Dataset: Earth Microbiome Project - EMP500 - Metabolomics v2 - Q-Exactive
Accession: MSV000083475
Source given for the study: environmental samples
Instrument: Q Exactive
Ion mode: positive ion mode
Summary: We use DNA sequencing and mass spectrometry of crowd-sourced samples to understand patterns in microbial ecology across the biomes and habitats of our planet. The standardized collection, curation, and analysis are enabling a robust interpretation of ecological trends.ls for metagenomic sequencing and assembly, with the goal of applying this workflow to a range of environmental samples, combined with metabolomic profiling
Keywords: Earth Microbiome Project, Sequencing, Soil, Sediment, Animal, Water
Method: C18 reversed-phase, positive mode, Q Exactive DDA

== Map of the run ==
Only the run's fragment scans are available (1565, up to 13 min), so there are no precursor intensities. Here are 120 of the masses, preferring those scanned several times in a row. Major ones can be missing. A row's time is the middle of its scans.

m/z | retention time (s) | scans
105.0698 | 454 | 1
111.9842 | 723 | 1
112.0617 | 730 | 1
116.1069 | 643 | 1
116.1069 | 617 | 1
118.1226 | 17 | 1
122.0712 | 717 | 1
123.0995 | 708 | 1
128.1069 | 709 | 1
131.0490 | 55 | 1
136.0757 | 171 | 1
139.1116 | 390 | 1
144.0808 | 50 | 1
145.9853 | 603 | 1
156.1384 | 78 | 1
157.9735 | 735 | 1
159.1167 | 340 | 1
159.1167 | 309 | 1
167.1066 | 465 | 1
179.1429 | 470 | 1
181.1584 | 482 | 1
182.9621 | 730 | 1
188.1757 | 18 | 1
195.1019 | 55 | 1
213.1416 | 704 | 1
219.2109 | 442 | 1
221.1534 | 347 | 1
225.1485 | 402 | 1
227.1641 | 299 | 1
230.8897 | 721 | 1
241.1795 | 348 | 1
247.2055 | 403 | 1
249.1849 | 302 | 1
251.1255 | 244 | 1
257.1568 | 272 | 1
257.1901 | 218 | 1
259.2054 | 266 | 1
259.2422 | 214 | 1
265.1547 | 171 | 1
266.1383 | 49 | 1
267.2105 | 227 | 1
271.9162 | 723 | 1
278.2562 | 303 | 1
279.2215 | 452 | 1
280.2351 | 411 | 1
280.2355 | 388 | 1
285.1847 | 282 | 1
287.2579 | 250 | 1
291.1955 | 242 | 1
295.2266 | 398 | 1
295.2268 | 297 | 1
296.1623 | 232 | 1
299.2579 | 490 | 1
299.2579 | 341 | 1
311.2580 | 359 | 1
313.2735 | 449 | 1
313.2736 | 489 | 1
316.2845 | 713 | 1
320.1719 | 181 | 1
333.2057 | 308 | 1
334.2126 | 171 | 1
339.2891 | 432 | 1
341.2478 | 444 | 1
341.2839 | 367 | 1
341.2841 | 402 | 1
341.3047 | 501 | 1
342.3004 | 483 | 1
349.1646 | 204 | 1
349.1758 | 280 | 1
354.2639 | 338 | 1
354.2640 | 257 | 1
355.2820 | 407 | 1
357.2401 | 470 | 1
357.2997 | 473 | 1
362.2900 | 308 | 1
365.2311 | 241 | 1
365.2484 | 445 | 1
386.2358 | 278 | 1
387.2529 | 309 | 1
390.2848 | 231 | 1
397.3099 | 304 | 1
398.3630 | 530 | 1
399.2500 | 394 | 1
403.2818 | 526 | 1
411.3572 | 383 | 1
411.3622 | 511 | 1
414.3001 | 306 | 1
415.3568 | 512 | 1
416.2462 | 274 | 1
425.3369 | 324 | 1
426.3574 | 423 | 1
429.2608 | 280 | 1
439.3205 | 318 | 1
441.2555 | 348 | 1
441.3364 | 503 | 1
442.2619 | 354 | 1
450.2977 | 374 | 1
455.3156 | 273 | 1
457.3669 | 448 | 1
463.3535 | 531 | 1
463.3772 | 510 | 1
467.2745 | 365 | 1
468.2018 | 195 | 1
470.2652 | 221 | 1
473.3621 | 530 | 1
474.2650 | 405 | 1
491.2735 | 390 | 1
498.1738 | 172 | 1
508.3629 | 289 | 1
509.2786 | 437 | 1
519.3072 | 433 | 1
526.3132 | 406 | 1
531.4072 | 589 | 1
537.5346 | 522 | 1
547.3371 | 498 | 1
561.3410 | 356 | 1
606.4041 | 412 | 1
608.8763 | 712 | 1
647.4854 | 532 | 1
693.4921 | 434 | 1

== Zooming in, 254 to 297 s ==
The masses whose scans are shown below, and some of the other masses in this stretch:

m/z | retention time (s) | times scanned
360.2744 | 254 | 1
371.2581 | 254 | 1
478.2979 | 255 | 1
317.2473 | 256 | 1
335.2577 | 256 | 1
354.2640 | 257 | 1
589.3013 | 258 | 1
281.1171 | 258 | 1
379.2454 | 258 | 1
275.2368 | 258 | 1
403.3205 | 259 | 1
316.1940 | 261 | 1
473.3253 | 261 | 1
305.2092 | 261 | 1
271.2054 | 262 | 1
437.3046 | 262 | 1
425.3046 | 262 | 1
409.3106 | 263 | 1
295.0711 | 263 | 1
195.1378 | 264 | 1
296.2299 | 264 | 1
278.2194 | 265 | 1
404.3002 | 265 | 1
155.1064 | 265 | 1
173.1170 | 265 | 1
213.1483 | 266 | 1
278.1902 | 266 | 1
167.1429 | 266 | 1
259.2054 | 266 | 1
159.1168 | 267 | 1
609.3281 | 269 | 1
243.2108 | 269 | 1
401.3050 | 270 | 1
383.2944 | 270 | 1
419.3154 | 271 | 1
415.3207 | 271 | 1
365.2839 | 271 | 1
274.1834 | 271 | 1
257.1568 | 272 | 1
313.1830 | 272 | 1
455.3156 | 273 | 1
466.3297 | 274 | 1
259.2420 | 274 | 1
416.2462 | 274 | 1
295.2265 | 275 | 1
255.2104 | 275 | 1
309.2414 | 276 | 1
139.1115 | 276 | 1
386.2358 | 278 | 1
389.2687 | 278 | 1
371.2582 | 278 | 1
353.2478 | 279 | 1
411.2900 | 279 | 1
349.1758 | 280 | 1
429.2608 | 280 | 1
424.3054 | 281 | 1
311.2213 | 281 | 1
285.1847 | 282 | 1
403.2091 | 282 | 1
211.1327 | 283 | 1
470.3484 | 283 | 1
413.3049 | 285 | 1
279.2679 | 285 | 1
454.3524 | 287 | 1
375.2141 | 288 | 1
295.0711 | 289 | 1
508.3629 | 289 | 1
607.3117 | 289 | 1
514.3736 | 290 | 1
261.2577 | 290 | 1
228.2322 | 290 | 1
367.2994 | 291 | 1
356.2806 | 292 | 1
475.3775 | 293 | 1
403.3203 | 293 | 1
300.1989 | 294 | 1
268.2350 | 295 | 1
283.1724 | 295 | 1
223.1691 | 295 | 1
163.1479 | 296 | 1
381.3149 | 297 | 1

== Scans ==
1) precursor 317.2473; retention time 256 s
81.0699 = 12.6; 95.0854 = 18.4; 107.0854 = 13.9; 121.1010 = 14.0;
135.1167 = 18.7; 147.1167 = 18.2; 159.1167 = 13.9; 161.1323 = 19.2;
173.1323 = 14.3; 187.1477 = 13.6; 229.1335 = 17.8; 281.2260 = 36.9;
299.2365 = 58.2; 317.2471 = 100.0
Formula C21H32O2, ion [M+H]+. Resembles pregnenolone (C1CC2C(CC=C3CC(O)CCC32C)C2CCC(C(C)=O)C12C) but not peak for peak; possibly an isomer. Belongs to Lipids and lipid-like molecules / Steroids and steroid derivatives.
Annotated peaks:
  317.2471: precursor
  299.2365: C21H31O+ loss of H2O
  281.2260: C21H29+ loss of 2 H2O
  187.1477: C14H19+ loss of C7H14O2
  173.1323: C13H17+ loss of C8H16O2
  161.1323: C12H17+ loss of C9H16O2
  159.1167: C12H15+ loss of C9H18O2
  107.0854: C8H11+
  95.0854: C7H11+
  81.0699: C6H9+

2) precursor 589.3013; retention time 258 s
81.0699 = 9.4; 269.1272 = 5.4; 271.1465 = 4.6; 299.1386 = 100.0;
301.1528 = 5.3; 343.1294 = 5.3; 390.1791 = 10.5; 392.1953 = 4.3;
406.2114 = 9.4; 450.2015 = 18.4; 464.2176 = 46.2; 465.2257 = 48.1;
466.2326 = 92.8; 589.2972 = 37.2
Likely formula C33H40N4O6 ([M+H]+, ion C33H41N4O6+). Likely class: Tetrapyrroles and derivatives.
Annotated peaks:
  589.2972: precursor
  466.2326: C26H32N3O5+ loss of C7H9NO
  464.2176: C26H30N3O5+ loss of C7H11NO
  450.2015: C25H28N3O5+ loss of C8H13NO
  406.2114: C24H28N3O3+ loss of C9H13NO3
  390.1791: C20H26N2O6+•
  343.1294: C18H19N2O5+
  299.1386: C17H19N2O3+
  81.0699: C6H9+

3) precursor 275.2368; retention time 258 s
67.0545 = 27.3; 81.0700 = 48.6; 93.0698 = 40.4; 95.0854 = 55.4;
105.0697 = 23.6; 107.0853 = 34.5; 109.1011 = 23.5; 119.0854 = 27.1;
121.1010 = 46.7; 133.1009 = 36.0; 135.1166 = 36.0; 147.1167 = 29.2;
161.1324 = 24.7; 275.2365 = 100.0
The ion is C19H31O+.
Annotated peaks:
  275.2365: precursor
  161.1324: C12H17+ loss of C7H14O
  119.0854: C9H11+ loss of C10H20O
  109.1011: C8H13+ loss of C11H18O
  107.0853: C8H11+ loss of C11H20O
  105.0697: C8H9+ loss of C11H22O
  95.0854: C7H11+ loss of C12H20O
  93.0698: C7H9+ loss of C12H22O
  81.0700: C6H9+ loss of C13H22O
  67.0545: C5H7+

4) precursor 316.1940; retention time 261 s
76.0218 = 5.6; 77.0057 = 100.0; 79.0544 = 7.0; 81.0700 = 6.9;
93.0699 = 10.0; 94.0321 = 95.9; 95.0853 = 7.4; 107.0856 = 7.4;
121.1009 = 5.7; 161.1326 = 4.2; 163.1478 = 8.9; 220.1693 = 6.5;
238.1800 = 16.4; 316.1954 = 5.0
The ion is C16H30NO3S+.
Annotated peaks:
  316.1954: precursor
  238.1800: C14H24NO2+ loss of C2H6OS
  220.1693: C14H22NO+
  163.1478: C12H19+ loss of C4H11NO3S
  161.1326: C12H17+
  107.0856: C8H11+
  95.0853: C7H11+
  94.0321: C2H8NOS+
  93.0699: C7H9+
  81.0700: C6H9+
  79.0544: C6H7+
  77.0057: C2H5OS+
  76.0218: C2H6NS+

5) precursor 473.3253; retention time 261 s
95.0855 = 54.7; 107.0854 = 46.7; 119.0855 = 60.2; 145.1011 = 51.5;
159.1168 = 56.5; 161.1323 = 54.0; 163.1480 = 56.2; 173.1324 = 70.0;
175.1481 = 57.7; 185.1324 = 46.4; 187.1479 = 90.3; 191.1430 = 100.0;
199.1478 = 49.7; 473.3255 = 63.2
Likely formula C29H44O5 ([M+H]+, ion C29H45O5+).
Annotated peaks:
  473.3255: precursor
  199.1478: C15H19+
  191.1430: C13H19O+
  187.1479: C14H19+
  185.1324: C14H17+
  175.1481: C13H19+
  173.1324: C13H17+
  163.1480: C12H19+
  161.1323: C12H17+
  159.1168: C12H15+
  145.1011: C11H13+
  119.0855: C9H11+
  107.0854: C8H11+
  95.0855: C7H11+

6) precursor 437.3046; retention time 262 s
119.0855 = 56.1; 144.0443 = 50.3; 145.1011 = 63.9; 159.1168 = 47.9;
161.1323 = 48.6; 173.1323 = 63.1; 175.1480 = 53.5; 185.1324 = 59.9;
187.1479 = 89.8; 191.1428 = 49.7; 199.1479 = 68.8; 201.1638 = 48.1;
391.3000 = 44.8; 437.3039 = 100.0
Appears at about the same time as scan 5, and the two masses fit one molecule, C29H44O5, as [M+H]+ there and [M+H-2H2O]+ here. So this ion is probably C29H41O3+.
Annotated peaks:
  437.3039: precursor
  391.3000: C28H39O+ loss of CH2O2
  201.1638: C15H21+
  199.1479: C15H19+
  191.1428: C13H19O+
  187.1479: C14H19+
  185.1324: C14H17+
  175.1480: C13H19+
  173.1323: C13H17+
  161.1323: C12H17+
  159.1168: C12H15+
  145.1011: C11H13+
  119.0855: C9H11+

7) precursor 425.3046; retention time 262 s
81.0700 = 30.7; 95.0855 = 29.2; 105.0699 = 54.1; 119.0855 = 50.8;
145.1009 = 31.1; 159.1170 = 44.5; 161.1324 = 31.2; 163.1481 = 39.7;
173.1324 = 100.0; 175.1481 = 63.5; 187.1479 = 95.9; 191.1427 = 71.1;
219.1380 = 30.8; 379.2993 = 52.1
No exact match. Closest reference: Dysolenticin B, CC(C)=CC1C=C(C2CCC3(C)C4=CCC5C(C)(C)C(=O)CCC5(C)C4CCC23C)C(=O)O1 ([M+H]+ 451.3207), shifted by -26.0157 (-C2H2). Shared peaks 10, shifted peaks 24. Formula C28H40O3, [M+H]+. Treat the relationship as a lead only.
Annotated peaks:
  379.2993: C27H39O+ loss of CH2O2
  191.1427: C13H19O+
  187.1479: C14H19+
  175.1481: C13H19+
  173.1324: C13H17+
  163.1481: C12H19+
  161.1324: C12H17+
  159.1170: C12H15+
  145.1009: C11H13+
  119.0855: C9H11+
  105.0699: C8H9+
  95.0855: C7H11+
  81.0700: C6H9+

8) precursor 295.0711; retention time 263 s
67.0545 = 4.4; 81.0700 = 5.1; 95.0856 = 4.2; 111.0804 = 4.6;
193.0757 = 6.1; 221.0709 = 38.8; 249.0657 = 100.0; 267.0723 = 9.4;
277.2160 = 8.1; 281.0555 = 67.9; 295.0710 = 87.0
The ion is C16H11N2O4+.
Annotated peaks:
  295.0710: precursor
  281.0555: C15H9N2O4+ loss of CH2
  249.0657: C15H9N2O2+ loss of CH2O2
  221.0709: C14H9N2O+ loss of C2H2O3
  193.0757: C13H9N2+ loss of C3H2O4

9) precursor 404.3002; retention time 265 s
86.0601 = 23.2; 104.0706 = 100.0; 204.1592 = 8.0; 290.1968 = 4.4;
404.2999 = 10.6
Best ion formula, uncertain: C21H42NO6+. A better scan would help confirm this.
Annotated peaks:
  404.2999: precursor
  290.1968: C14H28NO5+ loss of C7H14O
  204.1592: C10H22NO3+
  104.0706: C4H10NO2+
  86.0601: C4H8NO+

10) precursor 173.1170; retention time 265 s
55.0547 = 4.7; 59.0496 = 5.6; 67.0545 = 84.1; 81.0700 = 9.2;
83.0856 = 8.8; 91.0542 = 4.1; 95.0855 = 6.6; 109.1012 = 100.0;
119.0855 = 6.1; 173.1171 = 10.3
The ion is C9H17O3+.
Annotated peaks:
  173.1171: precursor
  119.0855: C9H11+ loss of 3 H2O
  109.1012: C8H13+ loss of CH2O2 + H2O
  95.0855: C7H11+ loss of C2H6O3
  91.0542: C7H7+
  83.0856: C6H11+ loss of C3H6O3
  81.0700: C6H9+ loss of C3H8O3
  67.0545: C5H7+ loss of C4H10O3
  59.0496: C3H7O+ loss of C6H10O2
  55.0547: C4H7+ loss of C5H10O3

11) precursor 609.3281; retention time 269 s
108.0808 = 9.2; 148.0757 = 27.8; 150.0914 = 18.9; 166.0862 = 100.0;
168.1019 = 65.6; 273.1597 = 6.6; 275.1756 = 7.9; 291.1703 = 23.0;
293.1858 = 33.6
The ion is C33H45N4O7+. Likely class: Tetrapyrroles and derivatives.
Annotated peaks:
  293.1858: C16H25N2O3+
  291.1703: C16H23N2O3+
  275.1756: C16H23N2O2+
  273.1597: C16H21N2O2+
  168.1019: C9H14NO2+
  166.0862: C9H12NO2+
  150.0914: C9H12NO+
  148.0757: C9H10NO+
  108.0808: C7H10N+

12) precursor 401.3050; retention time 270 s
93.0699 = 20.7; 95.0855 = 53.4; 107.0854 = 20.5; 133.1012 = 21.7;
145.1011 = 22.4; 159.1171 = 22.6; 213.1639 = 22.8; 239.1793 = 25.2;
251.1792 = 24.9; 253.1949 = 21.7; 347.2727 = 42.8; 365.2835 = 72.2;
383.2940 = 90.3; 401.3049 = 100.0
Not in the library, but it fragments like 9-acetyl-17-hydroxy-10,14-dimethyl-20-oxahexacyclo[11.9.0.0<2,10>.0<4,9>.0<14, 19>.0<19,21>]docosane (CC(=O)C12CCCCC1CC1C3CC4OC45CC(O)CCC5(C)C3CCC12C) offset by +14.0157 = +CH2. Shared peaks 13, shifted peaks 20. Likely C26H40O3, observed as [M+H]+. The scaffold is a hypothesis.
Annotated peaks:
  401.3049: precursor
  383.2940: C26H39O2+ loss of H2O
  365.2835: C26H37O+ loss of 2 H2O
  347.2727: C26H35+ loss of 3 H2O
  239.1793: C18H23+ loss of C8H18O3
  213.1639: C16H21+ loss of C10H20O3
  159.1171: C12H15+
  145.1011: C11H13+
  107.0854: C8H11+
  95.0855: C7H11+
  93.0699: C7H9+

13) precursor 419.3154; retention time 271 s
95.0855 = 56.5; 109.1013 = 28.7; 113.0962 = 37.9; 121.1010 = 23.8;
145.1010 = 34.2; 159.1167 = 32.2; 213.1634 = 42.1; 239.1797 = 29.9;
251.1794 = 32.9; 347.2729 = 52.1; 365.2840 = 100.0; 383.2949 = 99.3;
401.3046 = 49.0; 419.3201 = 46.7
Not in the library, but it fragments like 3a,7k-chenodeoxy-cholic-acid (CC(CCC(=O)O)C1CCC2C3C(=O)CC4CC(O)CCC4(C)C3CCC12C) offset by +28.0313 = +C2H4. (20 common, 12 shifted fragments) Ion C26H43O4+, neutral C26H42O4. The scaffold is a hypothesis.
Annotated peaks:
  419.3201: precursor
  401.3046: C26H41O3+ loss of H2O
  383.2949: C26H39O2+ loss of 2 H2O
  365.2840: C26H37O+ loss of 3 H2O
  347.2729: C26H35+
  213.1634: C16H21+
  159.1167: C12H15+
  145.1010: C11H13+
  109.1013: C8H13+
  95.0855: C7H11+

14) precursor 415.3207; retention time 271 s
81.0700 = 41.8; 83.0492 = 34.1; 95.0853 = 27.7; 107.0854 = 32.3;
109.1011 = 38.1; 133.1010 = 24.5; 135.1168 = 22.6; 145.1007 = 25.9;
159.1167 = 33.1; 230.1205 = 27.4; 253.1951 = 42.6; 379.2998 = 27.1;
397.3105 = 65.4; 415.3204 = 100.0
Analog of 24-oxocholesterol (LMST01010133) (CC(C)C(=O)CCC(C)C1CCC2C3CC=C4CC(O)CCC4(C)C3CCC12C); mass difference +13.9793, +O -H2. (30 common, 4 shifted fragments) Likely C27H42O3, observed as [M+H]+. The formula is firmer than the structure.
Annotated peaks:
  415.3204: precursor
  397.3105: C27H41O2+ loss of H2O
  379.2998: C27H39O+ loss of 2 H2O
  253.1951: C19H25+ loss of C8H18O3
  159.1167: C12H15+
  145.1007: C11H13+
  109.1011: C8H13+
  107.0854: C8H11+
  95.0853: C7H11+
  83.0492: C5H7O+
  81.0700: C6H9+

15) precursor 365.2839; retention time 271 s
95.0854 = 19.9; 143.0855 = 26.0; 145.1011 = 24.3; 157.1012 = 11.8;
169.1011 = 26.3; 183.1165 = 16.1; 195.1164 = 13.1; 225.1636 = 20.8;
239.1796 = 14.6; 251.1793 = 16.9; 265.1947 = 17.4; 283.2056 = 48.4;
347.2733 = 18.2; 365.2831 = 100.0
Elutes with scan 12, and together they fit one molecule, C26H40O3, as [M+H]+ there and [M+H-2H2O]+ here. So this ion is probably C26H37O+.
Annotated peaks:
  365.2831: precursor
  347.2733: C26H35+ loss of H2O
  283.2056: C20H27O+ loss of C6H10
  265.1947: C20H25+ loss of C6H12O
  251.1793: C19H23+ loss of C7H14O
  239.1796: C18H23+ loss of C8H14O
  225.1636: C17H21+ loss of C9H16O
  195.1164: C15H15+ loss of C11H22O
  183.1165: C14H15+ loss of C12H22O
  169.1011: C13H13+ loss of C13H24O
  157.1012: C12H13+
  145.1011: C11H13+
  143.0855: C11H11+
  95.0854: C7H11+

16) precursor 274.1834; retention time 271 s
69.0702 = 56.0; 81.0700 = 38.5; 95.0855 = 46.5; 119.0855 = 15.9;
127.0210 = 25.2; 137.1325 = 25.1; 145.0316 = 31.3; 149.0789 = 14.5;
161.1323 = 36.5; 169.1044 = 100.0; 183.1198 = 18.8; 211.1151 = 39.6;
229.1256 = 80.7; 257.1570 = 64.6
The ion is C14H28NO2S+.
Annotated peaks:
  257.1570: C14H25O2S+ loss of NH3
  229.1256: C12H21O2S+ loss of C2H7N
  211.1151: C12H19OS+
  183.1198: C11H19S+ loss of C3H9NO2
  169.1044: C10H17S+ loss of C4H11NO2
  161.1323: C12H17+
  145.0316: C6H9O2S+ loss of C8H19N
  137.1325: C10H17+ loss of C4H11NO2S
  127.0210: C6H7OS+
  119.0855: C9H11+
  95.0855: C7H11+ loss of C7H17NO2S
  81.0700: C6H9+ loss of C8H19NO2S
  69.0702: C5H9+

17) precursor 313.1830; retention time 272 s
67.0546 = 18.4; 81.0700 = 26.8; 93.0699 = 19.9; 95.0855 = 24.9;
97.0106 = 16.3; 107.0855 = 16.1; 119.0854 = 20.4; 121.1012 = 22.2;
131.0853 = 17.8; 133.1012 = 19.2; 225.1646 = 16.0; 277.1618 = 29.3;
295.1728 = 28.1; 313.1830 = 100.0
Best ion formula, uncertain: C17H29O3S+.
Annotated peaks:
  313.1830: precursor
  295.1728: C17H27O2S+ loss of H2O
  277.1618: C17H25OS+ loss of 2 H2O
  225.1646: C17H21+
  131.0853: C10H11+
  119.0854: C9H11+ loss of C8H18O3S
  107.0855: C8H11+
  97.0106: C5H5S+
  95.0855: C7H11+
  93.0699: C7H9+
  81.0700: C6H9+
  67.0546: C5H7+

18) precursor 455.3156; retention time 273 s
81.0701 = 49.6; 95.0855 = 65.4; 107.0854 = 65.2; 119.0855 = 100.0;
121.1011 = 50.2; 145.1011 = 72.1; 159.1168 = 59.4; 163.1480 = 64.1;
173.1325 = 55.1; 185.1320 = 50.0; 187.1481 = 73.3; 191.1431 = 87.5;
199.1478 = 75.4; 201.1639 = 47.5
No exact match. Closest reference: Asiatic Acid, CC1CCC2(C(=O)O)CCC3(C)C(=CCC4C5(C)CC(O)C(O)C(C)(CO)C5CCC43C)C2C1C ([M+H-H2O]+ 471.3469), shifted by -16.0313 (-CH4). 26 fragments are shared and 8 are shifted. Ion formula C29H43O4+. The scaffold is a hypothesis.
Annotated peaks:
  201.1639: C15H21+
  199.1478: C15H19+
  191.1431: C13H19O+
  187.1481: C14H19+
  185.1320: C14H17+
  173.1325: C13H17+
  163.1480: C12H19+
  159.1168: C12H15+
  145.1011: C11H13+
  119.0855: C9H11+
  107.0854: C8H11+
  95.0855: C7H11+
  81.0701: C6H9+

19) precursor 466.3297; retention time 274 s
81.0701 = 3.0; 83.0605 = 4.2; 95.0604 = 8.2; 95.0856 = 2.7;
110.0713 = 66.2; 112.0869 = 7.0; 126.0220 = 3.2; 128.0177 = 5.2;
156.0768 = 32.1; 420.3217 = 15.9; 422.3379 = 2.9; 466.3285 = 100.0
By mass alone: 156.0768 C6H10N3O2+, 112.0869 C5H10N3+, 110.0713 C5H8N3+, 95.0604 C5H7N2+, 83.0605 C4H7N2+. Commonly read as 110.0713 (histidine immonium), though other structures fit.

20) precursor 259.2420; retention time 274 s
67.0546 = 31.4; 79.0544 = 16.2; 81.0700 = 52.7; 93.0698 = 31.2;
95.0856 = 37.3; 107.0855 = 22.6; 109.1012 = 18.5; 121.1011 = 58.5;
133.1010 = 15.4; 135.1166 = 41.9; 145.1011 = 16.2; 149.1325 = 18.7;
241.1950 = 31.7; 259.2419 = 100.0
The ion is C19H31+.
Annotated peaks:
  259.2419: precursor
  149.1325: C11H17+ loss of C8H14
  145.1011: C11H13+ loss of C8H18
  109.1012: C8H13+ loss of C11H18
  107.0855: C8H11+ loss of C11H20
  95.0856: C7H11+ loss of C12H20
  93.0698: C7H9+ loss of C12H22
  81.0700: C6H9+ loss of C13H22
  79.0544: C6H7+ loss of C13H24
  67.0546: C5H7+ loss of C14H24

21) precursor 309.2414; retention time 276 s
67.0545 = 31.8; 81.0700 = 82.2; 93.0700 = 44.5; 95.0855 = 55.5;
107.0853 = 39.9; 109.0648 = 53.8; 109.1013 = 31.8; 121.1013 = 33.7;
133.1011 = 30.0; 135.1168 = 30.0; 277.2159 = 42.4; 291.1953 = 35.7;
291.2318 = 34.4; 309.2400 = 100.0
Level 3: related to FA 18:2;O, with +C (+12.0000 Da). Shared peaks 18, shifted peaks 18. Ion C19H33O3+, neutral C19H32O3. The link is tentative.
Annotated peaks:
  309.2400: precursor
  291.2318: C19H31O2+ loss of H2O
  109.1013: C8H13+
  109.0648: C7H9O+
  107.0853: C8H11+
  95.0855: C7H11+
  93.0700: C7H9+
  81.0700: C6H9+
  67.0545: C5H7+

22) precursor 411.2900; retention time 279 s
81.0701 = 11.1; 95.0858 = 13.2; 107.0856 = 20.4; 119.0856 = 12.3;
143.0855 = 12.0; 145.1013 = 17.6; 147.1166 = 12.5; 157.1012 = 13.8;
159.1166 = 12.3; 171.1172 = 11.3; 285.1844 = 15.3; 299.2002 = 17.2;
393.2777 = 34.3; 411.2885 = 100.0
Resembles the [M+H-H2O]+ spectrum of Iloprost (CC#CCC(C)C(O)C=CC1C(O)CC2CC(=CCCCC(=O)O)CC21, m/z 343.2268); the precursor differs by +C5H8. (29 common, 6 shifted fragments) Ion formula C27H39O3+. The scaffold is a hypothesis.
Annotated peaks:
  411.2885: precursor
  393.2777: C27H37O2+ loss of H2O
  299.2002: C20H27O2+ loss of C7H12O
  285.1844: C19H25O2+ loss of C8H14O
  171.1172: C13H15+
  159.1166: C12H15+
  157.1012: C12H13+
  145.1013: C11H13+
  143.0855: C11H11+
  119.0856: C9H11+
  107.0856: C8H11+
  95.0858: C7H11+
  81.0701: C6H9+

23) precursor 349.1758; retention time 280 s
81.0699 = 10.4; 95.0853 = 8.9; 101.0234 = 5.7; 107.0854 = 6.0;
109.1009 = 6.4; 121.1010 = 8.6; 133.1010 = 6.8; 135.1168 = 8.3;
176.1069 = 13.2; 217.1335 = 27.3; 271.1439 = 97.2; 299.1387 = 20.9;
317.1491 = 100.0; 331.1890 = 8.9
Candidate ion formulas, none certain: C18H25N2O5+ 0.70. Top candidate: [M+H]+ of C18H24N2O5. Under C18H25N2O5+: assigned product ions: 317.1491 C17H21N2O4+, 299.1387 C17H19N2O3+, 271.1439 C16H19N2O2+, 217.1335 C13H17N2O+, 176.1069 C11H14NO+, 109.1009 C8H13+, 107.0854 C8H11+, 101.0234 C4H5O3+, 95.0853 C7H11+, 81.0699 C6H9+. Losses from the precursor: CH4O to 317.1491, C5H8O4 to 217.1335.

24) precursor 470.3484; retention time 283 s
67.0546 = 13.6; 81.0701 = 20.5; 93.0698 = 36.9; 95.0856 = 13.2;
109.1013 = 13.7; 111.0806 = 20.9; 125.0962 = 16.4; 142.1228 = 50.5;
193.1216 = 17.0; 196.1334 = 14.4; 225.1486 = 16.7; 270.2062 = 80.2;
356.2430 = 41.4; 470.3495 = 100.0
Best ion formula, uncertain: C26H48NO6+.
Annotated peaks:
  470.3495: precursor
  356.2430: C19H34NO5+ loss of C7H14O
  270.2062: C15H28NO3+
  225.1486: C13H21O3+
  196.1334: C11H18NO2+
  193.1216: C12H17O2+
  142.1228: C8H16NO+
  125.0962: C8H13O+
  111.0806: C7H11O+
  109.1013: C8H13+
  95.0856: C7H11+
  93.0698: C7H9+
  81.0701: C6H9+
  67.0546: C5H7+

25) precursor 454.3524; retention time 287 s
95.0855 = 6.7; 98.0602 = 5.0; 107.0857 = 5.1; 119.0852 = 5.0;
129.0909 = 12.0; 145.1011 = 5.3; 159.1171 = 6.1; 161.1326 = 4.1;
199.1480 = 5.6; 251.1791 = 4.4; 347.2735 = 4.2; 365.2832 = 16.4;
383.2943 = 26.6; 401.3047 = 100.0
The ion is C26H48NO5+. Likely class: Steroids and steroid derivatives.
Annotated peaks:
  401.3047: C26H41O3+ loss of 2 H2O + NH3
  383.2943: C26H39O2+
  365.2832: C26H37O+
  199.1480: C15H19+
  161.1326: C12H17+
  159.1171: C12H15+
  145.1011: C11H13+
  129.0909: C7H13O2+
  119.0852: C9H11+
  107.0857: C8H11+
  95.0855: C7H11+

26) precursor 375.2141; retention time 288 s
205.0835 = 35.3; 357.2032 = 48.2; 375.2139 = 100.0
The ion is C20H32NaO5+.
Annotated peaks:
  375.2139: precursor
  357.2032: C20H30NaO4+ loss of H2O
  205.0835: C10H14NaO3+ loss of C10H18O2
Ranked candidates for C20H32O5 [M+Na]+:
  Prostaglandin E2, CCCCCC(O)C=CC1C(O)CC(=O)C1CC=CCCCC(=O)O 10%
  PGI2, CCCCCC(O)C=CC1C(O)CC2OC(=CCCCC(=O)O)CC21 5%
  not listed 85%

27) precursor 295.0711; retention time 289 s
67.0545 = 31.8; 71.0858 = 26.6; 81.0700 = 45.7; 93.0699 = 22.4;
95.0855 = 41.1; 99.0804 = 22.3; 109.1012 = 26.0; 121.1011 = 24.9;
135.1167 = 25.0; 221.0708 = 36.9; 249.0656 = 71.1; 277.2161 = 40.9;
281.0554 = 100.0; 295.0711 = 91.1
Losses from the precursor: CH2O2 to 249.0656, C2H2O3 to 221.0708. By mass alone: 109.1012 C8H13+, 99.0804 C6H11O+, 95.0855 C7H11+, 93.0699 C7H9+, 81.0700 C6H9+, 71.0858 C5H11+, 67.0545 C5H7+.

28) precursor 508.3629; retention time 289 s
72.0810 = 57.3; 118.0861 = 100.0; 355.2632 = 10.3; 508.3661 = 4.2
Likely formula C29H49NO6 ([M+H]+, ion C29H50NO6+). Likely class: Steroids and steroid derivatives.
Annotated peaks:
  508.3661: precursor
  118.0861: C5H12NO2+
  72.0810: C4H10N+
Ranked candidates for C29H49NO6 [M+H]+:
  CC(C)C(NC1CCC2(C)C(C1)CC(O)C1C2CC(O)C2(C)C(C(C)CCC(=O)O)CCC12)C(=O)O (in silico) 14%
  not listed 86%

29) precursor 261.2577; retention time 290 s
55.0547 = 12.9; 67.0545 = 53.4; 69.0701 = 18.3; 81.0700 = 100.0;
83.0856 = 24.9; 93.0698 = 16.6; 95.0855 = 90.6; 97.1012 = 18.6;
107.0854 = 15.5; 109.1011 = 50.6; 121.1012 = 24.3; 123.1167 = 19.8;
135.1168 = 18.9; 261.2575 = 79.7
The ion is C19H33+.
Annotated peaks:
  261.2575: precursor
  123.1167: C9H15+ loss of C10H18
  109.1011: C8H13+ loss of C11H20
  107.0854: C8H11+ loss of C11H22
  97.1012: C7H13+ loss of C12H20
  95.0855: C7H11+ loss of C12H22
  93.0698: C7H9+ loss of C12H24
  83.0856: C6H11+ loss of C13H22
  81.0700: C6H9+ loss of C13H24
  69.0701: C5H9+ loss of C14H24
  67.0545: C5H7+ loss of C14H26
  55.0547: C4H7+

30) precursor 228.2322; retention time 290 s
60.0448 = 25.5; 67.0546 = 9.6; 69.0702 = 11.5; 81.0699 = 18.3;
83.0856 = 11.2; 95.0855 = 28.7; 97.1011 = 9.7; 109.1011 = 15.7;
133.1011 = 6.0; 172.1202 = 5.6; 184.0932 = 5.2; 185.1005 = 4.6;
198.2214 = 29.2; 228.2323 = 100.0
The ion is C14H30NO+.
Annotated peaks:
  228.2323: precursor
  198.2214: C13H28N+ loss of CH2O
  109.1011: C8H13+
  97.1011: C7H13+ loss of C7H17NO
  95.0855: C7H11+
  83.0856: C6H11+ loss of C8H19NO
  81.0699: C6H9+
  69.0702: C5H9+ loss of C9H21NO
  67.0546: C5H7+
  60.0448: C2H6NO+ loss of C12H24

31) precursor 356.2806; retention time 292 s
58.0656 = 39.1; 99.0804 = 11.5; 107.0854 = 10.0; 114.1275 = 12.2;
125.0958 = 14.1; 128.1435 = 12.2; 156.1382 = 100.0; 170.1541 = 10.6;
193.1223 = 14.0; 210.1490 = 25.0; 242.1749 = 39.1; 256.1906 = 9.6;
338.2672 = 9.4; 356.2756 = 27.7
By mass alone: 170.1541 C10H20NO+, 156.1382 C9H18NO+, 128.1435 C8H18N+, 125.0958 C8H13O+, 114.1275 C7H16N+, 107.0854 C8H11+, 99.0804 C6H11O+, 58.0656 C3H8N+.

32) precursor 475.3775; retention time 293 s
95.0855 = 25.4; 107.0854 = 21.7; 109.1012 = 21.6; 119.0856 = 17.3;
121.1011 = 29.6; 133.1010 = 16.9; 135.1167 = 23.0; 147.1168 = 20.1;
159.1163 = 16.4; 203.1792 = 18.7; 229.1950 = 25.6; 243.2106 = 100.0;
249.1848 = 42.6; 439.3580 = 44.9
The ion is C30H51O4+.
Annotated peaks:
  439.3580: C30H47O2+ loss of 2 H2O
  249.1848: C16H25O2+
  243.2106: C18H27+
  229.1950: C17H25+
  203.1792: C15H23+
  159.1163: C12H15+
  119.0856: C9H11+
  109.1012: C8H13+
  107.0854: C8H11+
  95.0855: C7H11+

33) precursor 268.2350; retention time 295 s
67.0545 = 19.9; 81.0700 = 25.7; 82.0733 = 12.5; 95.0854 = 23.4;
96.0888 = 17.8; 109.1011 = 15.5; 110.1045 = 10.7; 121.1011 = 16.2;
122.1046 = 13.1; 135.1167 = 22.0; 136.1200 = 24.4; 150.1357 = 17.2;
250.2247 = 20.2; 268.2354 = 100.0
The ion is C17H31O2+. What was isolated is the M+1 isotope of that ion.

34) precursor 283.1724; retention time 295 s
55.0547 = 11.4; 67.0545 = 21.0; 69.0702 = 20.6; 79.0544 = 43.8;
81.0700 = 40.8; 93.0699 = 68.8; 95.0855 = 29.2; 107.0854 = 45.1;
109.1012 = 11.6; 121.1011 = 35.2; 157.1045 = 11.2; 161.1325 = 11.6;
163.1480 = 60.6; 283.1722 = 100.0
The ion is C16H27O2S+. This ion alone may not settle the call.
Annotated peaks:
  283.1722: precursor
  163.1480: C12H19+ loss of C4H8O2S
  161.1325: C12H17+ loss of C4H10O2S
  157.1045: C9H17S+ loss of C7H10O2
  109.1012: C8H13+ loss of C8H14O2S
  107.0854: C8H11+ loss of C8H16O2S
  95.0855: C7H11+ loss of C9H16O2S
  93.0699: C7H9+ loss of C9H18O2S
  81.0700: C6H9+
  79.0544: C6H7+
  69.0702: C5H9+
  67.0545: C5H7+
  55.0547: C4H7+

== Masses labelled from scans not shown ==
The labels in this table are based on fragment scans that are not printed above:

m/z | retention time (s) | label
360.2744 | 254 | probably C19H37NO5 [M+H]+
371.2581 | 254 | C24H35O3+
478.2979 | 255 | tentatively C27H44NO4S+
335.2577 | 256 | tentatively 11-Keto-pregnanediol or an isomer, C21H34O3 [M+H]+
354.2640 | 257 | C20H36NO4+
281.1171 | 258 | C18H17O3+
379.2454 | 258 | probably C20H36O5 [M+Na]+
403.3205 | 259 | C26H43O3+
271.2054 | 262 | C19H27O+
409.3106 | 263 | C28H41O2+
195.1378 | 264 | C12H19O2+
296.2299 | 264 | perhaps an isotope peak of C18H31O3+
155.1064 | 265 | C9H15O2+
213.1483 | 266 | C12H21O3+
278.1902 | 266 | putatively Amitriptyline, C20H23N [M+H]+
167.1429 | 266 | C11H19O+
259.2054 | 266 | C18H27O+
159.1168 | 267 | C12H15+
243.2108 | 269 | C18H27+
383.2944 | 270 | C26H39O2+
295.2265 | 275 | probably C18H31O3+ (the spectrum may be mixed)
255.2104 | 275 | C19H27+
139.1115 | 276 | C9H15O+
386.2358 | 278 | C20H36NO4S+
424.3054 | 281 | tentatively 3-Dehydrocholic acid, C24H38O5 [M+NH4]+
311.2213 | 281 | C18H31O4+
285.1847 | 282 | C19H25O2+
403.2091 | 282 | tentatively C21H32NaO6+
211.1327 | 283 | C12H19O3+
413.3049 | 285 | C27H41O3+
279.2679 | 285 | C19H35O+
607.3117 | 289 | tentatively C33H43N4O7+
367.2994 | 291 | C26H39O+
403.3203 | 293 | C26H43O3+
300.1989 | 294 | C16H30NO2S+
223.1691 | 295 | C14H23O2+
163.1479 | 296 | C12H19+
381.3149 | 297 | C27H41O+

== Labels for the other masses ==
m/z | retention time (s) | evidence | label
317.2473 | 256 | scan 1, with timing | tentatively pregnenolone or an isomer, C21H32O2 [M+H]+, though it may just be [M+H-H2O]+ of the molecule that gives 335.2577 (tentatively 11-Keto-pregnanediol or an isomer)
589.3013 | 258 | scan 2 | probably C33H40N4O6 [M+H]+
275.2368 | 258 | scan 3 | C19H31O+
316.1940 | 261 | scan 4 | C16H30NO3S+
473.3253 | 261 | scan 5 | probably C29H44O5 [M+H]+
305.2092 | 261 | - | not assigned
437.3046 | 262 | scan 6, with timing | probably [M+H-2H2O]+ of the molecule that gives 473.3253 (C29H44O5)
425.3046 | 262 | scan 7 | probably C28H40O3 [M+H]+
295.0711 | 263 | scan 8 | C16H11N2O4+
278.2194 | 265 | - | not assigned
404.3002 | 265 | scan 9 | tentatively C21H42NO6+
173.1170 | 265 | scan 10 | C9H17O3+
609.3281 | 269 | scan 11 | C33H45N4O7+
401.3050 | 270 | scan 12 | probably C26H40O3 [M+H]+
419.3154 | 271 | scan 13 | C26H43O4+
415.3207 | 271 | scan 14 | probably C27H42O3 [M+H]+
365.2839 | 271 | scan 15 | C26H37O+
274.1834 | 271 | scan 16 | C14H28NO2S+
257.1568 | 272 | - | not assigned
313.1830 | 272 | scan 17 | tentatively C17H29O3S+
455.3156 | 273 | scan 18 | C29H43O4+
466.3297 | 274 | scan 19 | not assigned
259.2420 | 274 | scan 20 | C19H31+
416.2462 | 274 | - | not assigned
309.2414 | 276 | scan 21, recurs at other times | C19H33O3+ (perhaps background, or a peak's tail)
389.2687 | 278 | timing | probably [M+H-H2O]+ of the molecule that gives 424.3054 (tentatively 3-Dehydrocholic acid)
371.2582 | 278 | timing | probably [M+H-2H2O]+ of the molecule that gives 424.3054 (tentatively 3-Dehydrocholic acid)
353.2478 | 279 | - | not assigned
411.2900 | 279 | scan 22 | C27H39O3+
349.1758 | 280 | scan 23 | not assigned
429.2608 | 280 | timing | probably [M+Na]+ of the molecule that gives 424.3054 (tentatively 3-Dehydrocholic acid)
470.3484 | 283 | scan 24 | tentatively C26H48NO6+
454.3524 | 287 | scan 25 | C26H48NO5+
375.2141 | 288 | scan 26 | C20H32NaO5+
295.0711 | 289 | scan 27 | not assigned
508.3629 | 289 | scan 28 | probably C29H49NO6 [M+H]+
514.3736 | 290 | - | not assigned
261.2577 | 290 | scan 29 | C19H33+
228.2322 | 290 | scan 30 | C14H30NO+
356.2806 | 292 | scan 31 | not assigned
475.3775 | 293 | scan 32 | C30H51O4+
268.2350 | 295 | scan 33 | perhaps an isotope peak of C17H31O2+
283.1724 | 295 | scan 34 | probably C16H27O2S+

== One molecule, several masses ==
- At 261 s, 2 masses probably come from one molecule, C29H44O5: 473.3253 [M+H]+ and 437.3046 [M+H-2H2O]+.
- At 281 s, 4 masses probably come from one molecule, tentatively 3-Dehydrocholic acid (C24H38O5): 424.3054 [M+NH4]+, 429.2608 [M+Na]+, 389.2687 [M+H-H2O]+ and 371.2582 [M+H-2H2O]+.